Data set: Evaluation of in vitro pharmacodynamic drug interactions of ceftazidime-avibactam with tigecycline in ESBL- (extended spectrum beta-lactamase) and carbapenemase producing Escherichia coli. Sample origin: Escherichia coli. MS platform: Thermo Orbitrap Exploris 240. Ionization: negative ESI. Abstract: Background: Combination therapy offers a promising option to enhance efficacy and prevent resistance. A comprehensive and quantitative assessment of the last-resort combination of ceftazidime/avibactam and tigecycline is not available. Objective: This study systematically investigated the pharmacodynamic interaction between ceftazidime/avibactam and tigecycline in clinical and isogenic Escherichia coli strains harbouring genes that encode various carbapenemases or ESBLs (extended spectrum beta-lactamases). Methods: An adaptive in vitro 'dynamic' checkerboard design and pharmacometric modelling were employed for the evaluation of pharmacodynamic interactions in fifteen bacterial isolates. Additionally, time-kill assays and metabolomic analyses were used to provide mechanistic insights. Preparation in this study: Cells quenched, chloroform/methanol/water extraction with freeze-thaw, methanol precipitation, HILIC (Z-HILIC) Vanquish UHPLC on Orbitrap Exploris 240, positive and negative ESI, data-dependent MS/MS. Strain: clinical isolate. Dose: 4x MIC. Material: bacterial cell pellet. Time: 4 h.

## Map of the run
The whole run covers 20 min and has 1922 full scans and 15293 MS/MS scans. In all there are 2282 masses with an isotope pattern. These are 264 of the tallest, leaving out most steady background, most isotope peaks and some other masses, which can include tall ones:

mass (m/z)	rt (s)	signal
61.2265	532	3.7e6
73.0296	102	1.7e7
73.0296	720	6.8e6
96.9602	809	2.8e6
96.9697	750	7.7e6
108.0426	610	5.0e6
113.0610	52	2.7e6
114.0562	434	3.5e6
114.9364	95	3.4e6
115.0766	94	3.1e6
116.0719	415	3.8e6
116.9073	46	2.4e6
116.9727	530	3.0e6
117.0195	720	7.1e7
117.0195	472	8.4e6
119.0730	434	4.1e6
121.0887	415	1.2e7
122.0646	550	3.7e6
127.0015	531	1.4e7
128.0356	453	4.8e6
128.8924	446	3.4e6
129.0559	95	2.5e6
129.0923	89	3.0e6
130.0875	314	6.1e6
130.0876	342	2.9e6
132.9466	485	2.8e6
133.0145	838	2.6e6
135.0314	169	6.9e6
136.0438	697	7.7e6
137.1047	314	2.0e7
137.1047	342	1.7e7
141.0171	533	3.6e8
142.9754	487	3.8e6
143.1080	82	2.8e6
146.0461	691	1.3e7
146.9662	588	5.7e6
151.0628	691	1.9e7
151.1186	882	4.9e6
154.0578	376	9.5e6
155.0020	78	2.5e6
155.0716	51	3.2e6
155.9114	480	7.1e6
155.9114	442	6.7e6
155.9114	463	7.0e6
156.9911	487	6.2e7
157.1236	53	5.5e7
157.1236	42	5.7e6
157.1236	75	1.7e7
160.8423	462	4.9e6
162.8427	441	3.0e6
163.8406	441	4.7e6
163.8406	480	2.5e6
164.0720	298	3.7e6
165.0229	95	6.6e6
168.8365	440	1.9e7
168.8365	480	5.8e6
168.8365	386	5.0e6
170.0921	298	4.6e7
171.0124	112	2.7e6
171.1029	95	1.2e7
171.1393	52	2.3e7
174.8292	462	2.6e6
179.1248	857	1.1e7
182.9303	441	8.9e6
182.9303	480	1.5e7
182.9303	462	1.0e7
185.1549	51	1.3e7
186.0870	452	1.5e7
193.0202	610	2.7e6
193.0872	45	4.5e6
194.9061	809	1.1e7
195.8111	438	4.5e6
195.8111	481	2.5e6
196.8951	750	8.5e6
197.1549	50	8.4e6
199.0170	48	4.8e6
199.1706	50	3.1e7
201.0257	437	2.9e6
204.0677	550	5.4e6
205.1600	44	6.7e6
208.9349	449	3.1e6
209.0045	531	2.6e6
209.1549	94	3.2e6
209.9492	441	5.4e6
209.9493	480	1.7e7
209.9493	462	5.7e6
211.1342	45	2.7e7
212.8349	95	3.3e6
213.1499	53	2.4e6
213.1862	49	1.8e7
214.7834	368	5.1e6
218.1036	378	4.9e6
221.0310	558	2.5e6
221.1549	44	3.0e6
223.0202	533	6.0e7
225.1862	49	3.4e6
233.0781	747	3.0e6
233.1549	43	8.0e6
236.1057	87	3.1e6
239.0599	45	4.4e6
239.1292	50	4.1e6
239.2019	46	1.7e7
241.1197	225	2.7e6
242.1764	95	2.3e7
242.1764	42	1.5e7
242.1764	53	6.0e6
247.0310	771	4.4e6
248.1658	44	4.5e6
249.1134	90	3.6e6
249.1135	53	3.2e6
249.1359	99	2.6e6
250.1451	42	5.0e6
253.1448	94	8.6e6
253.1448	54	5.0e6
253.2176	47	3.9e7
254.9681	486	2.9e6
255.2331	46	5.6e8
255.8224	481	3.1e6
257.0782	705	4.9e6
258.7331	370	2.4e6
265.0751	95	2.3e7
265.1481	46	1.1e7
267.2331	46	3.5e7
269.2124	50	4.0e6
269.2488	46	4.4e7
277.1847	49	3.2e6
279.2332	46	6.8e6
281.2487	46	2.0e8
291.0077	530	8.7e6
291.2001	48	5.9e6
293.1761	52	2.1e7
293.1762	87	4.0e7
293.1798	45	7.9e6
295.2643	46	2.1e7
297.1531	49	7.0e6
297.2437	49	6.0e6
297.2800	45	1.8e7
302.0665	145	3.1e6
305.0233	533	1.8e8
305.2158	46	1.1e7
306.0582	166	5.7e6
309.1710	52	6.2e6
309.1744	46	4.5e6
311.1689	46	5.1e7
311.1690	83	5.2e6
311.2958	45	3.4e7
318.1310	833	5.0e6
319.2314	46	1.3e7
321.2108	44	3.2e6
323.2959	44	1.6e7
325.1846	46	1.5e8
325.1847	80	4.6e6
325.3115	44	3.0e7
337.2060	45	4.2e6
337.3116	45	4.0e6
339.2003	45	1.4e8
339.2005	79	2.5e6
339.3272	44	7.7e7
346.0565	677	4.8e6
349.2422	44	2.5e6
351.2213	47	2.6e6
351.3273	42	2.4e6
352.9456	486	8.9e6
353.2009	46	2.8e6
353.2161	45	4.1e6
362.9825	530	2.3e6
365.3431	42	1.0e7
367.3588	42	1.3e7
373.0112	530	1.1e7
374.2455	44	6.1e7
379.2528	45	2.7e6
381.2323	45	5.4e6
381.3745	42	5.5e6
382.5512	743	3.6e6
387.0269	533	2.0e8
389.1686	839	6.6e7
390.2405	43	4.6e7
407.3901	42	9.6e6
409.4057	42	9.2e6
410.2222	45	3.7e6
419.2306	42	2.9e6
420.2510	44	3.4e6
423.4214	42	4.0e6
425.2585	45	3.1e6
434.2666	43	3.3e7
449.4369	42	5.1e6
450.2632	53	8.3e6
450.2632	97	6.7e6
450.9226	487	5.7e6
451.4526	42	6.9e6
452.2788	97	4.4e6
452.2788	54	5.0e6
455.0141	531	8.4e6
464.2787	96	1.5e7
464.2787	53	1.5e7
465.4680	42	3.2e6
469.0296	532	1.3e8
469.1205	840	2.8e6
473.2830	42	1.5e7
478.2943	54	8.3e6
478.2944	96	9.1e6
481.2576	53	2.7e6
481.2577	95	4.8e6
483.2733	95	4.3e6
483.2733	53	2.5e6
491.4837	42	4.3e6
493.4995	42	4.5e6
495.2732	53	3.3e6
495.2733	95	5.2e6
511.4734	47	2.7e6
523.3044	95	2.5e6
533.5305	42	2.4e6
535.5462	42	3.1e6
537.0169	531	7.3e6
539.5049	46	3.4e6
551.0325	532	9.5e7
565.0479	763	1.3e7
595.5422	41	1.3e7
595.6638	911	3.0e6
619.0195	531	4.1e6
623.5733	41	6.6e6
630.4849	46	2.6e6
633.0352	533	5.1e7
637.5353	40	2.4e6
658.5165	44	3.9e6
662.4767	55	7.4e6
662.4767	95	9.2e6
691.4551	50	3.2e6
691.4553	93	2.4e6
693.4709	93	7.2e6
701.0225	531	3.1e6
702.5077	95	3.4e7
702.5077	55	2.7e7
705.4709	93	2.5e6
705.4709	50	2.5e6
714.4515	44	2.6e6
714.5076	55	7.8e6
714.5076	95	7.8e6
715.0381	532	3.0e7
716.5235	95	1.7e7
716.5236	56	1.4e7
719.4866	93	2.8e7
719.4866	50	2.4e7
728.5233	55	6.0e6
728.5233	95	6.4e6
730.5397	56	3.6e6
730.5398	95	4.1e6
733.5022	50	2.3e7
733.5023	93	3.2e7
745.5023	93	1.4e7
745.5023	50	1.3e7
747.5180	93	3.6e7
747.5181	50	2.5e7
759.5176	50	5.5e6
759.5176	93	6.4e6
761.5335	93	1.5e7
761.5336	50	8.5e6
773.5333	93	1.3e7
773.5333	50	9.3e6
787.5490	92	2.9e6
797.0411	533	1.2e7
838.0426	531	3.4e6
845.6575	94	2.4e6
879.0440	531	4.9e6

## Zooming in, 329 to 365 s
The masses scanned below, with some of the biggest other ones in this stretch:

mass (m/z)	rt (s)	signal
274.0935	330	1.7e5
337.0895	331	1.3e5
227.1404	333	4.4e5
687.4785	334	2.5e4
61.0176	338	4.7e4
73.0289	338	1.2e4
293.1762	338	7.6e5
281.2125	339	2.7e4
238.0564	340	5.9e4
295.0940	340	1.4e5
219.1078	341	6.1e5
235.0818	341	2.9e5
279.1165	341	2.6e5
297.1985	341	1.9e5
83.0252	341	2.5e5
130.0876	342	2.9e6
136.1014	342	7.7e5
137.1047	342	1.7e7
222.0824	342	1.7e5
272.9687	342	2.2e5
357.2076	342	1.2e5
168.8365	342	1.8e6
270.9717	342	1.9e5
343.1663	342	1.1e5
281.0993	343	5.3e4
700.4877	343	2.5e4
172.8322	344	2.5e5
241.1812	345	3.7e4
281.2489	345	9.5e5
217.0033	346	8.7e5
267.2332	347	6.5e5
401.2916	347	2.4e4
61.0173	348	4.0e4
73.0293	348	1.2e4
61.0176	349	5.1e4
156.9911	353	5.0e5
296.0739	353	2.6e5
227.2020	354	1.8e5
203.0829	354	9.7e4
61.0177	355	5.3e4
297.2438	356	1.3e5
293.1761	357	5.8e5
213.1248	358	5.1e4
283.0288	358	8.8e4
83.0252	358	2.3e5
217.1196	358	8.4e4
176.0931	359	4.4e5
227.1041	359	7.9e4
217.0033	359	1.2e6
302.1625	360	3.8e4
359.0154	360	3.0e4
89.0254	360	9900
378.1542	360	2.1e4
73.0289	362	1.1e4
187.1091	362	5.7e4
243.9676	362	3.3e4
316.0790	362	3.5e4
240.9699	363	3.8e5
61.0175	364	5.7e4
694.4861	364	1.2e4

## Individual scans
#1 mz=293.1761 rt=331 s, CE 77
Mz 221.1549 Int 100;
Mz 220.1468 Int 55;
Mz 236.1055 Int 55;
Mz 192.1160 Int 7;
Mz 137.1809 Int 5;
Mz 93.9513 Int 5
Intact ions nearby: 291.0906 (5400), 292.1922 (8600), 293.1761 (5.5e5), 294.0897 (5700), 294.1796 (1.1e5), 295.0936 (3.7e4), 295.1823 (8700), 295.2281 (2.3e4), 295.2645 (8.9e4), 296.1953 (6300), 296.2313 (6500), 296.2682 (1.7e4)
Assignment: The ion is best explained as C17H25O4-.
Peak formulas, by exact mass: 220.1468: C14H20O2-• | 221.1549: C14H21O2- (loss of C3H4O2) | 236.1055: C13H16O4-•

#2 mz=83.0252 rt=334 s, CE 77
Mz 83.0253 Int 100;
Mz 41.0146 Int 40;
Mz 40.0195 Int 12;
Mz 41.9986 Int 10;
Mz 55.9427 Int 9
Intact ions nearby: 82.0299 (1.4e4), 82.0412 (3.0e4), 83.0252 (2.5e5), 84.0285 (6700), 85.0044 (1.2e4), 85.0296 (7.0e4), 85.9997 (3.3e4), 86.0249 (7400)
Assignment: Composition C3H3N2O-; not identified further. Estimated probability 1.00.
Peak formulas, by exact mass: 40.0195: C2H2N- (loss of HNCO) | 41.9986: CNO- (loss of C2H3N) | 83.0253: C3H3N2O- precursor

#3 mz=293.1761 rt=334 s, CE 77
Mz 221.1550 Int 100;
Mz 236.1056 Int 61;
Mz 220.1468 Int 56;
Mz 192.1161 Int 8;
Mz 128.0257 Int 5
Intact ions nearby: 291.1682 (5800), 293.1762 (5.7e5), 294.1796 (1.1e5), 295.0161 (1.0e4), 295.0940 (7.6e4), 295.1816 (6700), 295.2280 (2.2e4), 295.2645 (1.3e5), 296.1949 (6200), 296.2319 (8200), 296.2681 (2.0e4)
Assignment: Formula only (level 4): ion C17H25O4-; adduct uncertain.
Peak formulas, by exact mass: 220.1468: C14H20O2-• | 221.1550: C14H21O2- (loss of C3H4O2) | 236.1056: C13H16O4-•

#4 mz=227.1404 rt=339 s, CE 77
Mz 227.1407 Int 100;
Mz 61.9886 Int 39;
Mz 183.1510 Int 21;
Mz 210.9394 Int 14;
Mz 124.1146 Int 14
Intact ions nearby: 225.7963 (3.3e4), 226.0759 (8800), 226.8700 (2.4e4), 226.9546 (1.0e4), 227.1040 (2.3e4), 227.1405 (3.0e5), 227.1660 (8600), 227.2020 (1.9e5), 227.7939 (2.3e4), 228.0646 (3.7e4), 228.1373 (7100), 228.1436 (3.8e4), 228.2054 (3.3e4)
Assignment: Composition C11H19N2O3-; not identified further. Estimated probability 0.92.
Peak formulas, by exact mass: 183.1510: C10H19N2O- (loss of CO2) | 227.1407: C11H19N2O3- precursor

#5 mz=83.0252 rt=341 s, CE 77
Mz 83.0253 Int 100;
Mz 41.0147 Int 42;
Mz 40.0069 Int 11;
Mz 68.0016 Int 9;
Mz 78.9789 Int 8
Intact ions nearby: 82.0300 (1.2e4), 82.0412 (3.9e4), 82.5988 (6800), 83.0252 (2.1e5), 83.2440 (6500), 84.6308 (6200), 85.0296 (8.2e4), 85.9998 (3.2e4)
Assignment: C3H3N2O-; most likely C3H4N2O as [M-H]-. No structure assigned. Estimated probability 0.98.
Chance of each structure for C3H4N2O [M-H]-: N-cyanoacetamide, CC(=O)NC#N 43% | none of these 57%
Peak formulas, by exact mass: 68.0016: C2N2O-• | 83.0253: C3H3N2O- precursor

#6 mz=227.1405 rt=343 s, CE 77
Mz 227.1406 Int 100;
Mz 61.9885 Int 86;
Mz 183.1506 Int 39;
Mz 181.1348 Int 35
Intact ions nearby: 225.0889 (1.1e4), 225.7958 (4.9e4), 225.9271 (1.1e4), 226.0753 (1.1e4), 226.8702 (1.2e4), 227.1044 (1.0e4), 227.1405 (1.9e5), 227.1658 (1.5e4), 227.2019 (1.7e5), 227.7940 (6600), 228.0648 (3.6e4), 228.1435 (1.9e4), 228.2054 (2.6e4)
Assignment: Composition C11H19N2O3-; not identified further. Estimated probability 0.98.
Peak formulas, by exact mass: 181.1348: C10H17N2O- (loss of CH2O2) | 183.1506: C10H19N2O- (loss of CO2) | 227.1406: C11H19N2O3- precursor

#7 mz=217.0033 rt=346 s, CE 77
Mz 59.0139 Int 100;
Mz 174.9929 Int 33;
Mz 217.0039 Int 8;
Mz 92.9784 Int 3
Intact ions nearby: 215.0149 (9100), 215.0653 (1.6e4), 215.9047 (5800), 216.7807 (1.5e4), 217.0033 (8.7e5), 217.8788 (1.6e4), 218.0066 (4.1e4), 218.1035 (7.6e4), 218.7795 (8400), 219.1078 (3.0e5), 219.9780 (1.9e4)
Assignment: Ion formula probably C4H9O8S-. This ion alone may not settle the call. Estimated probability 0.73.
Peak formulas, by exact mass: 59.0139: C2H3O2- | 174.9929: C2H7O7S- (loss of C2H2O) | 217.0039: C4H9O8S- precursor

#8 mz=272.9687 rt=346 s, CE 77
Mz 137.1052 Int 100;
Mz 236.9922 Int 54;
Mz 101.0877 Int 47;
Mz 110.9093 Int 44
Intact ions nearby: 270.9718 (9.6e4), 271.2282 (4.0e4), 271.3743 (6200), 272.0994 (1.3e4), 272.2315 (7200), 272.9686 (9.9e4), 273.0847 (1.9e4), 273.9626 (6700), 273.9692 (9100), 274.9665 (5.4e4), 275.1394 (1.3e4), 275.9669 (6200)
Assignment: Ion formula probably C7H9Cl2N2O3S-. What was isolated is the M+2 isotope of that ion.

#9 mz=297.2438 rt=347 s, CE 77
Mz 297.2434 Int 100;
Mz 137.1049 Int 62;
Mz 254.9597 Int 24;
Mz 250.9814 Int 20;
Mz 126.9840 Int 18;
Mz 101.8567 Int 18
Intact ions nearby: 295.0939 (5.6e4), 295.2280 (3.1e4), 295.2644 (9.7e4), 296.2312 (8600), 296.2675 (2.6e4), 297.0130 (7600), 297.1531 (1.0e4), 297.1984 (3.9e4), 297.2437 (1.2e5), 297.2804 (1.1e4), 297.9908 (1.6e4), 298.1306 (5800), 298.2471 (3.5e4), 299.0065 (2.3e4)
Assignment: Ion formula probably C18H33O3-. Much of the strong signal is not assigned to this ion.

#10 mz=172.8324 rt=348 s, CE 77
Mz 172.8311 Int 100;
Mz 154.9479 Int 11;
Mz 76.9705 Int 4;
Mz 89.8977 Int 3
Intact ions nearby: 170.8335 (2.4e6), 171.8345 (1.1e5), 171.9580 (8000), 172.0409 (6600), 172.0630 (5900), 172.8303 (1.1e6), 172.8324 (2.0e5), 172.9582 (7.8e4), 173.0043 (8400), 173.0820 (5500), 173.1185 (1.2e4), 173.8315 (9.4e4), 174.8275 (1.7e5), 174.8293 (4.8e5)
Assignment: Reads as inorganic or metal-containing ion. A better scan would help confirm this. Estimated probability 0.78.

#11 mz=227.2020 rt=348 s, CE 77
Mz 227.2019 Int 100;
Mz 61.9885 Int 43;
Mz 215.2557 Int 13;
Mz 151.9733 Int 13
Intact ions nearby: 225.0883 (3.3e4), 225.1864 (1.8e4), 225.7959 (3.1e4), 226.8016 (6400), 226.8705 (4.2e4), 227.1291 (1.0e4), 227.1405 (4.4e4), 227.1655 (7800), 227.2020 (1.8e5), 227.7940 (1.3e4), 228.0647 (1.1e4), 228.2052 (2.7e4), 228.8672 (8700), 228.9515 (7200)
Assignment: Composition C14H27O2-; not identified further.

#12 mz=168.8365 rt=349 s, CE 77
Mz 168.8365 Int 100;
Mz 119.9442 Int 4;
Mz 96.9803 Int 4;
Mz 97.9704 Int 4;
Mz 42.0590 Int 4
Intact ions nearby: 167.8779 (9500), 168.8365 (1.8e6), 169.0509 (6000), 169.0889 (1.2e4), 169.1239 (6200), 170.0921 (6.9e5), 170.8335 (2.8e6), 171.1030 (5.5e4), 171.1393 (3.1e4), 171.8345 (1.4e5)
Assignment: Reads as inorganic or metal-containing ion. Estimated probability 0.65.

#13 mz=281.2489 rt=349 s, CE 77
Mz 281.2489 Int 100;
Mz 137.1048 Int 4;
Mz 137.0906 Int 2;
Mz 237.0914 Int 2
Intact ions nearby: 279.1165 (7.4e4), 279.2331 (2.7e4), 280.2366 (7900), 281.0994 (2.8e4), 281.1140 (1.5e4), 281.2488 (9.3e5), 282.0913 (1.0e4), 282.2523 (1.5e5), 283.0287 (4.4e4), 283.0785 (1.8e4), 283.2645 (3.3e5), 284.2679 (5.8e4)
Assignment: Composition C18H33O2-; not identified further.

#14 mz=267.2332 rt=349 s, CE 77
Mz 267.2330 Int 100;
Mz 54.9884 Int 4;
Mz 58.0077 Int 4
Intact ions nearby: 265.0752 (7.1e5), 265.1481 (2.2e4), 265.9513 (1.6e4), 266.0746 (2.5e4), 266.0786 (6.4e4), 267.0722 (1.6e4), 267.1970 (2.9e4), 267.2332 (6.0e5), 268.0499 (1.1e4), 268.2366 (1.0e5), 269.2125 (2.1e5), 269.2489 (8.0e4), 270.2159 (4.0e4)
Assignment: Ion formula probably C17H31O2-. A better scan would help confirm this.

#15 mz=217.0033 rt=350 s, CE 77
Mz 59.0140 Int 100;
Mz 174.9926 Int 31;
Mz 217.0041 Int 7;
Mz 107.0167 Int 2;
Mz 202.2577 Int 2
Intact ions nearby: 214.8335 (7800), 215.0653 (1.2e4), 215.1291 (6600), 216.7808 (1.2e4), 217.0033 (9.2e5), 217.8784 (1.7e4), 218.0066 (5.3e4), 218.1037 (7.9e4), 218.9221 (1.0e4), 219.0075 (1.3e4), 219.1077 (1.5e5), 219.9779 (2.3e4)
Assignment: Ion formula probably C4H9O8S-. This ion alone may not settle the call. Estimated probability 0.71.
Peak formulas, by exact mass: 59.0140: C2H3O2- | 174.9926: C2H7O7S- (loss of C2H2O) | 217.0041: C4H9O8S- precursor

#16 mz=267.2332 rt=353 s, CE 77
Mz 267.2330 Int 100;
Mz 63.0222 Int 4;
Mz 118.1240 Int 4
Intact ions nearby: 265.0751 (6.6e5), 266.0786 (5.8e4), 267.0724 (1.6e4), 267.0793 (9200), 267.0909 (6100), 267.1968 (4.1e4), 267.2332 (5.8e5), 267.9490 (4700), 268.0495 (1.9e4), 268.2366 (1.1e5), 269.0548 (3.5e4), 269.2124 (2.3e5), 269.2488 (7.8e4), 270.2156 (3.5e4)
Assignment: Ion formula probably C17H31O2-. A better scan would help confirm this.

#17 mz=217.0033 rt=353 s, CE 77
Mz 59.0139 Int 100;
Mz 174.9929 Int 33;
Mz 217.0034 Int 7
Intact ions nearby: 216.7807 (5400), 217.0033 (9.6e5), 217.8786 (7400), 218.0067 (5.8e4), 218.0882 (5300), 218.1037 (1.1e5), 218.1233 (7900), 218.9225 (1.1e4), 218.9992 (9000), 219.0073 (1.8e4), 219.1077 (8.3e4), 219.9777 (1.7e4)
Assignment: C4H9O8S-; most likely C3H8O6S as [M+HCOO]-. No structure assigned. This ion alone may not settle the call. Estimated probability 0.72.
Peak formulas, by exact mass: 59.0139: C2H3O2- | 174.9929: C2H7O7S- (loss of C2H2O) | 217.0034: C4H9O8S- precursor

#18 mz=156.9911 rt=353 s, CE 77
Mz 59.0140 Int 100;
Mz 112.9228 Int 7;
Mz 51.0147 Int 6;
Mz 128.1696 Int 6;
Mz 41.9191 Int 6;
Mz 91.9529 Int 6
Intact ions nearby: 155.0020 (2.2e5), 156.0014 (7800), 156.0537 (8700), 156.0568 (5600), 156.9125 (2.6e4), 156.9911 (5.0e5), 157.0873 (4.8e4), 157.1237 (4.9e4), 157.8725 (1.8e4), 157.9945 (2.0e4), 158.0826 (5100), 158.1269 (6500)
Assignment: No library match. No confident formula. Neutral losses: H3PO4 to 59.0140.

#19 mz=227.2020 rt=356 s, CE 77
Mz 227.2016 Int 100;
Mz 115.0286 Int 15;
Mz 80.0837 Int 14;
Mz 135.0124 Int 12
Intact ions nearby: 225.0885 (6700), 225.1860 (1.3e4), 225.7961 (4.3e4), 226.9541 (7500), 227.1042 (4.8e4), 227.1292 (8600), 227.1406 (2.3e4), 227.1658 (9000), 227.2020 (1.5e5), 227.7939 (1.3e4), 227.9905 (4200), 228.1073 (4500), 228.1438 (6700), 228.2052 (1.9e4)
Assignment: Composition C14H27O2-; not identified further.

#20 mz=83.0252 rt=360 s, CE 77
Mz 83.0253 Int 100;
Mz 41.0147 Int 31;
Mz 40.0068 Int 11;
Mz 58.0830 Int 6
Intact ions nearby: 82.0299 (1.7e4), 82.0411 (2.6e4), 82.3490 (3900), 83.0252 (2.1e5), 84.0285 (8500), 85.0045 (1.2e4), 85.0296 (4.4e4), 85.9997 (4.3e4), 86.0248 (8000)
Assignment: Composition C3H3N2O-; not identified further. Estimated probability 1.00.

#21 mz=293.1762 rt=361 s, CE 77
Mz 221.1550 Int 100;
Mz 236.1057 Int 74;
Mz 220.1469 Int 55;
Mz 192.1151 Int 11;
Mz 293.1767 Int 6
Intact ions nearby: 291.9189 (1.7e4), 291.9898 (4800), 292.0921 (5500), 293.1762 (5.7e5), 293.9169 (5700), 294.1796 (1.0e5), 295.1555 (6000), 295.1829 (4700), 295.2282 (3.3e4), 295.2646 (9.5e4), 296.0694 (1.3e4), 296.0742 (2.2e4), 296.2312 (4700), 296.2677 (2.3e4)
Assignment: C17H25O4-; most likely C17H26O4 as [M-H]-. No structure assigned. Estimated probability 0.97.
Chance of each structure for C17H26O4 [M-H]-: CC(C)(C)C1=CC(O)(CCC(=O)O)C=C(C(C)(C)C)C1=O 36% | CCOC(=O)C1=CC(O)(C(C)(C)C)C(=O)C(C(C)(C)C)=C1 4% | (3,5-ditert-butyl-4-hydroxyphenyl) 3-hydroxypropanoate, CC(C)(C)c1cc(OC(=O)CCO)cc(C(C)(C)C)c1O 4% | none of these 56%
Peak formulas, by exact mass: 192.1151: C12H16O2-• | 220.1469: C14H20O2-• | 221.1550: C14H21O2- (loss of C3H4O2) | 236.1057: C13H16O4-• | 293.1767: C17H25O4- precursor

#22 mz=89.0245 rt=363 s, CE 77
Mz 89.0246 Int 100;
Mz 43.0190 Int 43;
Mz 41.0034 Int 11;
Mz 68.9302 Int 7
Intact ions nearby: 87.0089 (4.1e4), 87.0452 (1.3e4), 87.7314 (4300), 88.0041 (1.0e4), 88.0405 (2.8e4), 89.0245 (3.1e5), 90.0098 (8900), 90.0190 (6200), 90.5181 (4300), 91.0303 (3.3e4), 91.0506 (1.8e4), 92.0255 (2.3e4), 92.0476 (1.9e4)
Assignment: Composition C3H5O3-; not identified further. Estimated probability 1.00.
Peak formulas, by exact mass: 41.0034: C2HO- (loss of CH4O2) | 43.0190: C2H3O- (loss of CH2O2) | 89.0246: C3H5O3- precursor

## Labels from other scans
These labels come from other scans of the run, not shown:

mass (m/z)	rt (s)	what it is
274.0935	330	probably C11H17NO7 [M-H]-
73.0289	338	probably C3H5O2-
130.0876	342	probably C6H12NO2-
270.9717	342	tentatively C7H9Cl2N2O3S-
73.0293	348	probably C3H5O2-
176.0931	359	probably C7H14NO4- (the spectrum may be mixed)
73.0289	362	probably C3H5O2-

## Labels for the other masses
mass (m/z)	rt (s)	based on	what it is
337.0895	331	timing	probably [M+NO3]- of the molecule that gives 274.0935 (C11H17NO7)
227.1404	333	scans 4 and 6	C11H19N2O3-
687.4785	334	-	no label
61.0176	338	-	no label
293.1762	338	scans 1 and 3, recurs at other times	C17H25O4- (perhaps background, or a peak's tail)
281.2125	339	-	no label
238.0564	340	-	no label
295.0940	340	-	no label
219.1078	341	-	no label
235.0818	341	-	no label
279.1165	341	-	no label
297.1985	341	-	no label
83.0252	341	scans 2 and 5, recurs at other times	probably C3H4N2O [M-H]- (perhaps background, or a peak's tail)
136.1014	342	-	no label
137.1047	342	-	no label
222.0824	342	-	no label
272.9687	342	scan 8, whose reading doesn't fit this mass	no label
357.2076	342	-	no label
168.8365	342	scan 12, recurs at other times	probably an inorganic or metal-containing ion (perhaps background, or a peak's tail)
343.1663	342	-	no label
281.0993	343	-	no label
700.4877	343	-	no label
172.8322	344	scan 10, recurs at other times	probably an inorganic or metal-containing ion (perhaps background, or a peak's tail)
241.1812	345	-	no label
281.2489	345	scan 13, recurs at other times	probably C18H33O2- (perhaps background, or a peak's tail)
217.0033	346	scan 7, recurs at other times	tentatively C4H9O8S- (perhaps background, or a peak's tail)
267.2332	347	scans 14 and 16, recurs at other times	tentatively C17H31O2- (perhaps background, or a peak's tail)
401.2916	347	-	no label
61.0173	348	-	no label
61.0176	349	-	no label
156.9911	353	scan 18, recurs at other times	no label (perhaps background, or a peak's tail)
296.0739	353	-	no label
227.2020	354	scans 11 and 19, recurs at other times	probably C14H27O2- (perhaps background, or a peak's tail)
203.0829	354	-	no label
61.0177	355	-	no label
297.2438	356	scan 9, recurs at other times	tentatively C18H33O3- (the spectrum may be mixed) (perhaps background, or a peak's tail)
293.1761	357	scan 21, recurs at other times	probably C17H26O4 [M-H]- (perhaps background, or a peak's tail)
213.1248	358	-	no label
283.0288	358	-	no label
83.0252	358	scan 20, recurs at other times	C3H3N2O- (perhaps background, or a peak's tail)
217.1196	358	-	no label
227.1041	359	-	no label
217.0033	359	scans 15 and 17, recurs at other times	probably C3H8O6S [M+HCOO]- (perhaps background, or a peak's tail)
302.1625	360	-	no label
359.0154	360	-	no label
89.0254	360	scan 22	C3H5O3-
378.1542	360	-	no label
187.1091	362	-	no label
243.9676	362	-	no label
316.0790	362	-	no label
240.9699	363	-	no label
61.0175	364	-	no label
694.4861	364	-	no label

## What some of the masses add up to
- At 330 s, 2 masses probably come from one molecule, C11H17NO7: 274.0935 [M-H]- and 337.0895 [M+NO3]-.